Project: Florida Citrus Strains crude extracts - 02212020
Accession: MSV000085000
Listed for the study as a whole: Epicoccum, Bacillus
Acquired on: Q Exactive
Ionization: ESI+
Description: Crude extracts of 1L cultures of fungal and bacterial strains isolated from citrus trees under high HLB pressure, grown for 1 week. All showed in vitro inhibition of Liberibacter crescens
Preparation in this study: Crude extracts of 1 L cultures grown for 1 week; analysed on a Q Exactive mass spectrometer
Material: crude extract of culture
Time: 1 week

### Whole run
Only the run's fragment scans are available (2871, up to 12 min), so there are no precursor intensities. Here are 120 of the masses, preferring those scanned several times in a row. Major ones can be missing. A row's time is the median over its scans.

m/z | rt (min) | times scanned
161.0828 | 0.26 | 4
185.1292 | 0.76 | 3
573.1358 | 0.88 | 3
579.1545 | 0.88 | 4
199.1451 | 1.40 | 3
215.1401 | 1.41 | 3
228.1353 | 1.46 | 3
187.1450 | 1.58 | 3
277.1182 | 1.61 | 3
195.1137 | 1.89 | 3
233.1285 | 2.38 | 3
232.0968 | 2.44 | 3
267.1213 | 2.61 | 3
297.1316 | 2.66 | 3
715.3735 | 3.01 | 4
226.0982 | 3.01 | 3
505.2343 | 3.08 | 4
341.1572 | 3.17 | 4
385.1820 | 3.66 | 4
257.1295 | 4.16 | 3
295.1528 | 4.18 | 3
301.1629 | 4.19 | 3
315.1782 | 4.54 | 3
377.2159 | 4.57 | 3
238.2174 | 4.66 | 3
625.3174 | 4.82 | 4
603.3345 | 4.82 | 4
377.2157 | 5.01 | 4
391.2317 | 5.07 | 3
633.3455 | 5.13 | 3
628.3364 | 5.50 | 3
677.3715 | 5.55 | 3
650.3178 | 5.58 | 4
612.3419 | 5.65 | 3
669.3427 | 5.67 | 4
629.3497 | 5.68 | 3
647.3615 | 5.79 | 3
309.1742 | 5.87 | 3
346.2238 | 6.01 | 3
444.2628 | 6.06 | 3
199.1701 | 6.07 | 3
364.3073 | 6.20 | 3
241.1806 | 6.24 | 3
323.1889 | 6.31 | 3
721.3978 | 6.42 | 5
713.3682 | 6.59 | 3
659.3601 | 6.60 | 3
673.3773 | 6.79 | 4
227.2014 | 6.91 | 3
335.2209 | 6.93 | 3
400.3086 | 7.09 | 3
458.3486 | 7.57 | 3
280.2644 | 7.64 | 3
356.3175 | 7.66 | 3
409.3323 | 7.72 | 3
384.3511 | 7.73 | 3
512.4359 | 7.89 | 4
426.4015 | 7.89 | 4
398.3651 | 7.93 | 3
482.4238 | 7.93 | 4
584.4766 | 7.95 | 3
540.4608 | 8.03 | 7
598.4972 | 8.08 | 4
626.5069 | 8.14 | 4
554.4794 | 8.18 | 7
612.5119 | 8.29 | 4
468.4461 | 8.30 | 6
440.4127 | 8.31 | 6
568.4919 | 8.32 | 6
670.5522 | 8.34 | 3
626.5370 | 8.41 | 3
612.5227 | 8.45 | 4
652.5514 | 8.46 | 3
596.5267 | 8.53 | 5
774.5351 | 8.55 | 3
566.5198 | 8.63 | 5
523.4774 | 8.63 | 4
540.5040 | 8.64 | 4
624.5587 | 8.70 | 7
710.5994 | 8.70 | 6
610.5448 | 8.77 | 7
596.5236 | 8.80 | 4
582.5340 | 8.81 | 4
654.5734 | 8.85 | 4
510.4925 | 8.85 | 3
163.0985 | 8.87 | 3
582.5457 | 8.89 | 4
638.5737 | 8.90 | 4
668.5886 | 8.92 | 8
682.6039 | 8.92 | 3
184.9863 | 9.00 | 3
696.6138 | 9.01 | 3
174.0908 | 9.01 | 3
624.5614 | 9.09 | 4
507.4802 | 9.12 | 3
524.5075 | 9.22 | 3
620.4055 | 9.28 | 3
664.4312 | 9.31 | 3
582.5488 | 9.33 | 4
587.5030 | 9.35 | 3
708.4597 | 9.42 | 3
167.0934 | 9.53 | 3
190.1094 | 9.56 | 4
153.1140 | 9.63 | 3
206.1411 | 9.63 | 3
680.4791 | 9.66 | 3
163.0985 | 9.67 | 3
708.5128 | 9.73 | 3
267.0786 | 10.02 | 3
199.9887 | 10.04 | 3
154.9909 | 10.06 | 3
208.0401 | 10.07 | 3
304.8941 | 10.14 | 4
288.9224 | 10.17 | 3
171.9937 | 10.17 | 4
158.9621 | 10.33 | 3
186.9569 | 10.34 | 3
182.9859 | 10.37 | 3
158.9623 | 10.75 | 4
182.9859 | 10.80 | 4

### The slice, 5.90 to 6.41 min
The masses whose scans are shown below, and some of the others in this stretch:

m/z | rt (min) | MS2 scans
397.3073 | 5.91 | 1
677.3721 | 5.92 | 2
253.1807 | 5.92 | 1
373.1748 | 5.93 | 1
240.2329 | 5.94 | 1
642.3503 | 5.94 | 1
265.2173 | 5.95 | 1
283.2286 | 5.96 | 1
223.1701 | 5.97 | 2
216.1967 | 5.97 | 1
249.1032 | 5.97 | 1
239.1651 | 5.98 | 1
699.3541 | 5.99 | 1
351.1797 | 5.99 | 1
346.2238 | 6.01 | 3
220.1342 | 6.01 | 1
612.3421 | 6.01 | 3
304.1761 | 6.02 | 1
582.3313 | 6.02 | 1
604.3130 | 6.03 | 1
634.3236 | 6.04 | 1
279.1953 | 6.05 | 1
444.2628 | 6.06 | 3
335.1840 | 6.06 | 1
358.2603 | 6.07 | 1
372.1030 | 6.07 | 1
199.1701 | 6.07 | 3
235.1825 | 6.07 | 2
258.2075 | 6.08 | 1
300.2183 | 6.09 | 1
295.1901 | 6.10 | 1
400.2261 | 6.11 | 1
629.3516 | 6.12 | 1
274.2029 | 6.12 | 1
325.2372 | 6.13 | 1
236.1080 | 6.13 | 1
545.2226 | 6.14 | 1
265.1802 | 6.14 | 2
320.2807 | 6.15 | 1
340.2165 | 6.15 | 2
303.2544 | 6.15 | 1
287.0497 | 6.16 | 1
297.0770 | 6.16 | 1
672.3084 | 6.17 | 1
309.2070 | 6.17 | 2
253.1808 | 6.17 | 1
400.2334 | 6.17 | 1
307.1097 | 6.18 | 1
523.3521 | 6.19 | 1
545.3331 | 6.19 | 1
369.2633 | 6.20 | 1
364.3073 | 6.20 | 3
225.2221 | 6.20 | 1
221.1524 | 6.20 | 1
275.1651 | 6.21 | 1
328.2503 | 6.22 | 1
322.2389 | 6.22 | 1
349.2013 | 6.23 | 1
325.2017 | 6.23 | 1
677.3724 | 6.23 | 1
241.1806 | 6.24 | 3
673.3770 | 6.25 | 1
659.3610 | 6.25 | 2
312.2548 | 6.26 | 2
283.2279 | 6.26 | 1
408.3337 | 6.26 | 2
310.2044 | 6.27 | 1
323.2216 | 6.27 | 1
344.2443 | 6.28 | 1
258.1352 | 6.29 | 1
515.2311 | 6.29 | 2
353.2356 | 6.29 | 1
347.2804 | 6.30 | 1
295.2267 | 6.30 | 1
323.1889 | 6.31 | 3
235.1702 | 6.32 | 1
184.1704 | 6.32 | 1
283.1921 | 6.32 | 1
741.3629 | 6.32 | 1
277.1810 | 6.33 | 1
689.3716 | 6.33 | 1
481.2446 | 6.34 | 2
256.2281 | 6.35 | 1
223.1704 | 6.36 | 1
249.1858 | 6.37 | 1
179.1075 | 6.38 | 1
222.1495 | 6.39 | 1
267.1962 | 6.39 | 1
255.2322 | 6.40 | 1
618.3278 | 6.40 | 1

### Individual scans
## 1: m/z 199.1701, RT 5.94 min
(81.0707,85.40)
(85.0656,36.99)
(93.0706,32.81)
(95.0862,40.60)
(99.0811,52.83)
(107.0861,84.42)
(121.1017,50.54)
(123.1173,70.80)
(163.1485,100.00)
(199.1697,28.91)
Ion formula C12H23O2+; adduct and structure open.

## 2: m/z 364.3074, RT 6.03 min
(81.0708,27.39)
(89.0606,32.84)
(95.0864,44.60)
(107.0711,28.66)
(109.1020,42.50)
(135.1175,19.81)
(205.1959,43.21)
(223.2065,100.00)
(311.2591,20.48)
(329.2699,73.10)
Losses from the precursor: H2O + NH3 to 329.2699. Ion formula probably C19H42NO5+.

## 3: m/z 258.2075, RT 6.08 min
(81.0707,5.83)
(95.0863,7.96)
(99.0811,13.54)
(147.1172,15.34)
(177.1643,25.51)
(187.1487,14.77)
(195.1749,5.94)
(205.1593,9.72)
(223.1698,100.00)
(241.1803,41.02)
Ion formula C14H28NO3+; adduct and structure open.

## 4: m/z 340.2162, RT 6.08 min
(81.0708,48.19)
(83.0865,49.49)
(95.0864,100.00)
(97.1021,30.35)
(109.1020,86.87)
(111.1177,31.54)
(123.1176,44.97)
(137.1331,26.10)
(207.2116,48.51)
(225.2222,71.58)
Likely formula C15H30O5S ([M+NH4]+, ion C15H34NO5S+).

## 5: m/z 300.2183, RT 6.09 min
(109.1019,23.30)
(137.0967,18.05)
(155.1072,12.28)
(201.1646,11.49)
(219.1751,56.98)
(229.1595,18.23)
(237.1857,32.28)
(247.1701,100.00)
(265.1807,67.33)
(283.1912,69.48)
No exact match. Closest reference: Isolactarorufin, CC1(C)CC2C(C1)C(C)(O)C13CC1(COC3=O)C2O ([M+NH4]+ 284.1856), shifted by +16.0313 (+CH4). That gives C16H26O4 ([M+NH4]+). The link is tentative.

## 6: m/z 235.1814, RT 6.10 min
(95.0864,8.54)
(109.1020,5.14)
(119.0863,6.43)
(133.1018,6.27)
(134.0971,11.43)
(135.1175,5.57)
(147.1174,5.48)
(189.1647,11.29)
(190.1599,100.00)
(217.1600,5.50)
Losses from the precursor: CH3NO to 190.1599. Likely formula C14H22N2O ([M+H]+, ion C14H23N2O+).

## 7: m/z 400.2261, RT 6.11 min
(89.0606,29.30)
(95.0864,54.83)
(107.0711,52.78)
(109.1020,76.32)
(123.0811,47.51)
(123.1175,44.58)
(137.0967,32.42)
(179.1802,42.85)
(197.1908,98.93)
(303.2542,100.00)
Low-mass fragments fit 123.1175 C9H15+, 123.0811 C8H11O+, 109.1020 C8H13+, 107.0711 C4H11O3+, 95.0864 C7H11+. Tentative formulas, best first: C20H35NO5P+ 0.21.

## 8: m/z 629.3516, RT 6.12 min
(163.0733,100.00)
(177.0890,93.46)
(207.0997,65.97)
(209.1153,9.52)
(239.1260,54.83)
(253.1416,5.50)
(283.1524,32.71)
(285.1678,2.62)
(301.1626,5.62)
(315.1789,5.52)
Tentative formulas, best first: C30H54NaO12+ 0.09.

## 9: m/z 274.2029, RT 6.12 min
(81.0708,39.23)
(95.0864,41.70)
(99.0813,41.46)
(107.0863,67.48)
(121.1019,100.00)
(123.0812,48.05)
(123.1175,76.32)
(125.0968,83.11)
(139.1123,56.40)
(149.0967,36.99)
Likely formula C14H24O4 ([M+NH4]+, ion C14H28NO4+).

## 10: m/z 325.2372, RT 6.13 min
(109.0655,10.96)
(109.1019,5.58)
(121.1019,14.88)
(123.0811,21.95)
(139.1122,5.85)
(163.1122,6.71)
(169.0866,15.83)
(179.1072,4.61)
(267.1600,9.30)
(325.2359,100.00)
Low-mass fragments fit 163.1122 C11H15O+, 139.1122 C9H15O+, 123.0811 C8H11O+, 121.1019 C9H13+, 109.0655 C7H9O+. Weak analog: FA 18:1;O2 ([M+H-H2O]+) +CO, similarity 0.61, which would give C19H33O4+.

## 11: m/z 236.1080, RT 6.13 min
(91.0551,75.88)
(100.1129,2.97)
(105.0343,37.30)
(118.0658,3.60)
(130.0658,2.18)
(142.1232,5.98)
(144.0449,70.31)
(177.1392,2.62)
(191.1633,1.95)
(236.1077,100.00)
Ion formula C16H14NO+; adduct and structure open.

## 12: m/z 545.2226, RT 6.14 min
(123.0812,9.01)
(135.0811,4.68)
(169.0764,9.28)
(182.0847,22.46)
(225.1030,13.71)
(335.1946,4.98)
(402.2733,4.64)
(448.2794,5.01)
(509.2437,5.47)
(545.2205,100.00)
Low-mass fragments fit 135.0811 C9H11O+, 123.0812 C8H11O+.

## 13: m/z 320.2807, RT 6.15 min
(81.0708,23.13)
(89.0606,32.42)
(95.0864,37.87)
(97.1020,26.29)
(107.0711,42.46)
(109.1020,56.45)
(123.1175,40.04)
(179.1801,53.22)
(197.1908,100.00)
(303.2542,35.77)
Losses from the precursor: NH3 to 303.2542. Ion formula probably C17H38NO4+.

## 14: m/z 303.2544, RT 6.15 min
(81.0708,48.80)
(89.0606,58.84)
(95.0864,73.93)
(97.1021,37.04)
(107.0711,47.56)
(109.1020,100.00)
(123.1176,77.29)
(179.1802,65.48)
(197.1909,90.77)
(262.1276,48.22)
Ion formula probably C17H35O4+.

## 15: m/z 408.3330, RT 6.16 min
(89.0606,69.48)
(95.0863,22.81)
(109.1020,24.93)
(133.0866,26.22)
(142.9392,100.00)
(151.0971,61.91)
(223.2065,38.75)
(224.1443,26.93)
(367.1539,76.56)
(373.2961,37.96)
Losses from the precursor: H2O + NH3 to 373.2961. Ion formula probably C21H46NO6+. The call may need more than this one scan.

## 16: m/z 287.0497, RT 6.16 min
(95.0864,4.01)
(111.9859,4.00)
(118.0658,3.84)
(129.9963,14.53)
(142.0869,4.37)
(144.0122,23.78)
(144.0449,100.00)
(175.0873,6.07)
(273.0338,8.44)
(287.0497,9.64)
Likely methyl 2-(1H-indole-3-carbonyl)-1,3-thiazole-4-carboxylate, COC(=O)c1csc(C(=O)c2c[nH]c3ccccc23)n1 (C14H10N2O3S, [M+H]+). Class: Indoles and derivatives.
Structure candidates for C14H10N2O3S [M+H]+, most likely first:
- methyl 2-(1H-indole-3-carbonyl)-1,3-thiazole-4-carboxylate, COC(=O)c1csc(C(=O)c2c[nH]c3ccccc23)n1: 0.88
- not listed: 0.12

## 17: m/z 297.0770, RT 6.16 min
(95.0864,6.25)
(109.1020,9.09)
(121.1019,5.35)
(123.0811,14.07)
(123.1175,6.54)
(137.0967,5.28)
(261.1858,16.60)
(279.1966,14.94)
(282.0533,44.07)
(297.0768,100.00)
Low-mass fragments fit 95.0864 C7H11+.

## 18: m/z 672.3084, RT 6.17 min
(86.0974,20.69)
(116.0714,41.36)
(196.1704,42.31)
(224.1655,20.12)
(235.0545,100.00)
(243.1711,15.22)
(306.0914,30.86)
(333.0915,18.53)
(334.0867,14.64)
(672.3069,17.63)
Low-mass fragments fit 116.0714 C5H10NO2+, 86.0974 C5H12N+. Tentative formulas, best first: C41H42N3O6+ 0.20.

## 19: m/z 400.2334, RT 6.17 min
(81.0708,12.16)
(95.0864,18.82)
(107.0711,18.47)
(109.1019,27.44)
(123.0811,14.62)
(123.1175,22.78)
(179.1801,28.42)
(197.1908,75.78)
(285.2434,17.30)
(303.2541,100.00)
Low-mass fragments fit 123.1175 C9H15+, 123.0811 C8H11O+, 109.1019 C8H13+, 107.0711 C4H11O3+, 95.0864 C7H11+.

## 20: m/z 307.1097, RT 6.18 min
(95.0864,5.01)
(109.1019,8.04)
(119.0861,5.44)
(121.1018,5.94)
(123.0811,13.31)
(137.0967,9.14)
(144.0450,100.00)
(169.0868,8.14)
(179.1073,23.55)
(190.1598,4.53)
Low-mass fragments fit 137.0967 C9H13O+, 123.0811 C8H11O+, 121.1018 C9H13+, 119.0861 C9H11+, 109.1019 C8H13+.

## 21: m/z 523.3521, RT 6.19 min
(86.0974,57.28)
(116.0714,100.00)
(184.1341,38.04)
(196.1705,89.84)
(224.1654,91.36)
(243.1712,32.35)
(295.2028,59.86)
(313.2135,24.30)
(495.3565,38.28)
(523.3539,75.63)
Losses from the precursor: CO to 495.3565. Low-mass fragments fit 116.0714 C5H10NO2+, 86.0974 C5H12N+. Tentative formulas, best first: C27H47N4O6+ 0.23; C30H48N2NaO4+ 0.12.

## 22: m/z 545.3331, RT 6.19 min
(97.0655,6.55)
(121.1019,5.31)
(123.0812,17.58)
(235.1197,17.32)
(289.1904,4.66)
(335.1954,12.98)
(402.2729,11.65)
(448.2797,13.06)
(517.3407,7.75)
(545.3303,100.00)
Ion formula probably C26H50NaO10+. The call may need more than this one scan.
Structure candidates for C26H50O10 [M+Na]+, most likely first:
- CCCCCCCCCCCC(=O)OCCOCCOCCOCCOCCOCCOCC(=O)O: 0.34
- not listed: 0.66

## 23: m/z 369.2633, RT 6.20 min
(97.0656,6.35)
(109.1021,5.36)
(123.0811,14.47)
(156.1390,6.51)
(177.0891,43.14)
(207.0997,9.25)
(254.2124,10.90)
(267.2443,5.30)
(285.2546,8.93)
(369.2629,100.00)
Likely formula C19H38O5 ([M+Na]+, ion C19H38NaO5+). Another ion of the same compound would help confirm this.

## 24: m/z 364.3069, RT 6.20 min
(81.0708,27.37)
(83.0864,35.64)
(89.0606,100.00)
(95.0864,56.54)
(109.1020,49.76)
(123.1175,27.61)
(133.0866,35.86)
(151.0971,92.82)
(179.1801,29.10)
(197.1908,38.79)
Elutes with scan 23, and the two masses fit one molecule, C19H38O5, as [M+Na]+ there and [M+NH4]+ here. So this ion is probably C19H42NO5+.

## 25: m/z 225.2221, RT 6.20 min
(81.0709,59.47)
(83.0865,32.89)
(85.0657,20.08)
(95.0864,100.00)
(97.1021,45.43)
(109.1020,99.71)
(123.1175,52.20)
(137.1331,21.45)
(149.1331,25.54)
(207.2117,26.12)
Ion formula C15H29O+; adduct and structure open.

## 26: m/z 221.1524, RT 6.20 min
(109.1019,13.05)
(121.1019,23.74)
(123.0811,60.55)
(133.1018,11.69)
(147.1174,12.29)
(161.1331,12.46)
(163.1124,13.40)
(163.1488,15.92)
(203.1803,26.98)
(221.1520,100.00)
Ion formula probably C12H22NaO2+.
Structure candidates for C12H22O2 [M+Na]+, most likely first:
- 2-Hexenyl hexanoate, CCCC=CCOC(=O)CCCCC: 0.23
- [(E)-hept-2-enyl] 3-methylbutanoate, CCCCC=CCOC(=O)CC(C)C: 0.05
- 2-Octenyl butyrate, CCCCCC=CCOC(=O)CCC: 0.04
- not listed: 0.68

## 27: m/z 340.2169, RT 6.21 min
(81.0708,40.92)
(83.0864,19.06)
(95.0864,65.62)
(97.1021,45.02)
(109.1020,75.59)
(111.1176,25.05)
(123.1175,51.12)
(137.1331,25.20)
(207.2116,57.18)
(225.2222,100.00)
Likely formula C15H30O5S ([M+NH4]+, ion C15H34NO5S+).

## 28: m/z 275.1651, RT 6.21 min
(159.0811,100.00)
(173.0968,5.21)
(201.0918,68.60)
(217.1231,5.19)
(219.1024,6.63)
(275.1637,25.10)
Ion formula C17H23O3+; adduct and structure open.

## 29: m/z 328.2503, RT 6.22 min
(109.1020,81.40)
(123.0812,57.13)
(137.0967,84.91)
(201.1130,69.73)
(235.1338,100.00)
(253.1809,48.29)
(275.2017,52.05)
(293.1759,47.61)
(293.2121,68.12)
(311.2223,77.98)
Ion formula probably C18H34NO4+. Another ion of the same compound would help confirm this.

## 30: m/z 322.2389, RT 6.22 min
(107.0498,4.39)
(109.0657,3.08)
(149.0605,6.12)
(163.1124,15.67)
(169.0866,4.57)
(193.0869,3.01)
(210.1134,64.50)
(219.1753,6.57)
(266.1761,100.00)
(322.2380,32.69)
Likely formula C19H31NO3 ([M+H]+, ion C19H32NO3+).
Structure candidates for C19H31NO3 [M+H]+, most likely first:
- CC(C)(C)c1cc(CCC(=O)NCCO)cc(C(C)(C)C)c1O: 0.13
- CC(C)(C)c1cc(CCC(=O)OCCN)cc(C(C)(C)C)c1O (in silico): 0.04
- not listed: 0.83

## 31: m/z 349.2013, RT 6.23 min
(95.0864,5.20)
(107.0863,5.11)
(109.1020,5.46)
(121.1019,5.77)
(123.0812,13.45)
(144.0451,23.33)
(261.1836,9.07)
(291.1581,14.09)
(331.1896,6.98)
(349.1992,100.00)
Ion formula probably C18H30NaO5+. Another ion of the same compound would help confirm this.

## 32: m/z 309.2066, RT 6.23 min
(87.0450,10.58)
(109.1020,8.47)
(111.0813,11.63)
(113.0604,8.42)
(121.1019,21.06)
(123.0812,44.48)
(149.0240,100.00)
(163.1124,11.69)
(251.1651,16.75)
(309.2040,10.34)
Ion formula probably C18H29O4+.

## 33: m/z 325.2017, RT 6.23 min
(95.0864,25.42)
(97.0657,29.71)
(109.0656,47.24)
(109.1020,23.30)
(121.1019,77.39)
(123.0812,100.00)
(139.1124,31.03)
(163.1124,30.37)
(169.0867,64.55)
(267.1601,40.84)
Ion formula C18H29O5+; adduct and structure open.

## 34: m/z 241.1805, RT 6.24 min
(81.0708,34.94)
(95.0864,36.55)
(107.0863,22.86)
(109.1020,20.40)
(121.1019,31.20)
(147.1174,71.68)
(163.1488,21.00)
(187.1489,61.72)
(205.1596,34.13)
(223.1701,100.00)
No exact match. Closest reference: FA 18:2;O ([M+H]+ 297.2424), shifted by -56.0626 (-C4H8). Ion C14H25O3+, neutral C14H24O3. Suggests C4H8 fewer (shorter chain). The scaffold is a hypothesis.

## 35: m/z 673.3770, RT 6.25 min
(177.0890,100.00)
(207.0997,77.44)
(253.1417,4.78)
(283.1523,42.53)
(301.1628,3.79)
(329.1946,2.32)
Tentative formulas, best first: C32H58NaO13+ 0.24; C36H58NaO8S+ 0.13.

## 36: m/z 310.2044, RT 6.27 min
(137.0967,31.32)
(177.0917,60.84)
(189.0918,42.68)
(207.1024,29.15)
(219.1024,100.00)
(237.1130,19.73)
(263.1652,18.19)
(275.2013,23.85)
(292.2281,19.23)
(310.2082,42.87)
Unassigned.

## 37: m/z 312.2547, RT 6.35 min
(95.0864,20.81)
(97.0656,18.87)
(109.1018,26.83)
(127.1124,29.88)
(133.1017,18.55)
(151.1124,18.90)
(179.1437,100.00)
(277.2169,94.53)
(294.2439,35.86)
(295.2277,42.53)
Ion formula C18H34NO3+; adduct and structure open.

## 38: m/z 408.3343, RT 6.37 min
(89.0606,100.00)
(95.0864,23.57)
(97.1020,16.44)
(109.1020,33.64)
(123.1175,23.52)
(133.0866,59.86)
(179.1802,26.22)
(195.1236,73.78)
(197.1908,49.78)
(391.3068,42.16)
Likely formula C21H42O6 ([M+NH4]+, ion C21H46NO6+).

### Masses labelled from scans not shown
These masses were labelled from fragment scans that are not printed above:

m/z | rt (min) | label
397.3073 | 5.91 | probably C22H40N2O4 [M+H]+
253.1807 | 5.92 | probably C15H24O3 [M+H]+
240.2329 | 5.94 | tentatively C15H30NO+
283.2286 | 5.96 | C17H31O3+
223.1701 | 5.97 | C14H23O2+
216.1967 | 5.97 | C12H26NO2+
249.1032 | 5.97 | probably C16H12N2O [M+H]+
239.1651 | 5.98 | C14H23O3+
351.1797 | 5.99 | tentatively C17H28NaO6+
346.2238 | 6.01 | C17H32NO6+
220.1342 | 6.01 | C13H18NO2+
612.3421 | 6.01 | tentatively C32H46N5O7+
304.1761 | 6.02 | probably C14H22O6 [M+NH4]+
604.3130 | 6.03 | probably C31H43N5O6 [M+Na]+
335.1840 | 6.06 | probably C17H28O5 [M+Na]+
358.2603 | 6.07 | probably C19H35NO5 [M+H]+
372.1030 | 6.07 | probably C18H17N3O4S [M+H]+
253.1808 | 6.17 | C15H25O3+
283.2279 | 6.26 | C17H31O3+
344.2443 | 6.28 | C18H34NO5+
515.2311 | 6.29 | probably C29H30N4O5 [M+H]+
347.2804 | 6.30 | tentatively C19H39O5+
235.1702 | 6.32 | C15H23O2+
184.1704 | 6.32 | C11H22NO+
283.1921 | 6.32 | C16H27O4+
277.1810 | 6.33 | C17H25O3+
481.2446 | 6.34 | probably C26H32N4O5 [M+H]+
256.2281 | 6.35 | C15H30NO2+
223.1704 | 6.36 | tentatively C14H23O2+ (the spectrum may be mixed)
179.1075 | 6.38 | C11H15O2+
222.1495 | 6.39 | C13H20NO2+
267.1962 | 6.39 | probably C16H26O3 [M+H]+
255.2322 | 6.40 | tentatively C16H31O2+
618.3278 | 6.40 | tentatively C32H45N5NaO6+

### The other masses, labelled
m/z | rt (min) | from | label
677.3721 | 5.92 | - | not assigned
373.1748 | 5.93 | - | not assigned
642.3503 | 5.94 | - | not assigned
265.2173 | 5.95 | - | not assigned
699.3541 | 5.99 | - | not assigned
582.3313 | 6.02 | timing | probably [M+H]+ of the molecule that gives 604.3130 (C31H43N5O6)
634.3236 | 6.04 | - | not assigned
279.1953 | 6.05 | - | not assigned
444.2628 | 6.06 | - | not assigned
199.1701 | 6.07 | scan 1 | C12H23O2+
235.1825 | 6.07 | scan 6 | probably C14H22N2O [M+H]+
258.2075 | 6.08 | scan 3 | C14H28NO3+
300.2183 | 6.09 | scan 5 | probably C16H26O4 [M+NH4]+
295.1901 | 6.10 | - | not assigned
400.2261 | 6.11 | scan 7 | not assigned
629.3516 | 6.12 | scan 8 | not assigned
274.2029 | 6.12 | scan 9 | probably C14H24O4 [M+NH4]+
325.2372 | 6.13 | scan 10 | not assigned
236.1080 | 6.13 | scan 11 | C16H14NO+
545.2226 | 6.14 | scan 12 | not assigned
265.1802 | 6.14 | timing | probably [M+H-H2O]+ of the molecule that gives 300.2183 (C16H26O4)
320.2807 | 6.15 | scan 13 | tentatively C17H38NO4+
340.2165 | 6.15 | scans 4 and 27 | probably C15H30O5S [M+NH4]+
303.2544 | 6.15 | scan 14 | tentatively C17H35O4+
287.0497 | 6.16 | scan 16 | likely methyl 2-(1H-indole-3-carbonyl)-1,3-thiazole-4-carboxylate, C14H10N2O3S [M+H]+
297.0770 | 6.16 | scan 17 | not assigned
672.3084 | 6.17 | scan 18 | not assigned
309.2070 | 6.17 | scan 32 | tentatively C18H29O4+
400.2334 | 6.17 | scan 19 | not assigned
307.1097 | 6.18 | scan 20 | not assigned
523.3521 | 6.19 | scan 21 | not assigned
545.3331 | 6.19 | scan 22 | tentatively C26H50NaO10+
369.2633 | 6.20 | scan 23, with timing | probably [M+Na]+ of the molecule that gives 364.3073 (C19H38O5)
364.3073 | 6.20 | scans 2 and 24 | probably C19H38O5 [M+NH4]+
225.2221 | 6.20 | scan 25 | C15H29O+
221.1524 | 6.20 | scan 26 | tentatively C12H22NaO2+
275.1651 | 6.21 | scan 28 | C17H23O3+
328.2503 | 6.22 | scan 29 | tentatively C18H34NO4+
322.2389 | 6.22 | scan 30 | probably C19H31NO3 [M+H]+
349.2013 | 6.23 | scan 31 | tentatively C18H30NaO5+
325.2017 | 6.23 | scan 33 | C18H29O5+
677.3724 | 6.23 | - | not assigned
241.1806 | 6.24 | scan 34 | probably C14H24O3 [M+H]+
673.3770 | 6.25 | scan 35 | not assigned
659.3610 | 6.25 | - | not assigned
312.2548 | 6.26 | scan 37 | C18H34NO3+
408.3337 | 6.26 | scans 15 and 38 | probably C21H42O6 [M+NH4]+
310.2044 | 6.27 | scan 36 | not assigned
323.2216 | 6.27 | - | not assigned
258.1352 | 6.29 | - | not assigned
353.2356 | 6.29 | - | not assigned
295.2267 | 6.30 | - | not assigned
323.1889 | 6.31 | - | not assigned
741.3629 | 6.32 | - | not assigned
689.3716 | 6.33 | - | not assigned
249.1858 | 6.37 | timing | probably [M+H-H2O]+ of the molecule that gives 267.1962 (C16H26O3)

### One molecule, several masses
- At 6.03 min, 2 masses probably come from one molecule, C31H43N5O6: 604.3130 [M+Na]+ and 582.3313 [M+H]+.
- At 6.09 min, 2 masses probably come from one molecule, C16H26O4: 300.2183 [M+NH4]+ and 265.1802 [M+H-H2O]+.
- At 6.20 min, 2 masses probably come from one molecule, C19H38O5: 364.3073 [M+NH4]+ and 369.2633 [M+Na]+.
- At 6.39 min, 2 masses probably come from one molecule, C16H26O3: 267.1962 [M+H]+ and 249.1858 [M+H-H2O]+.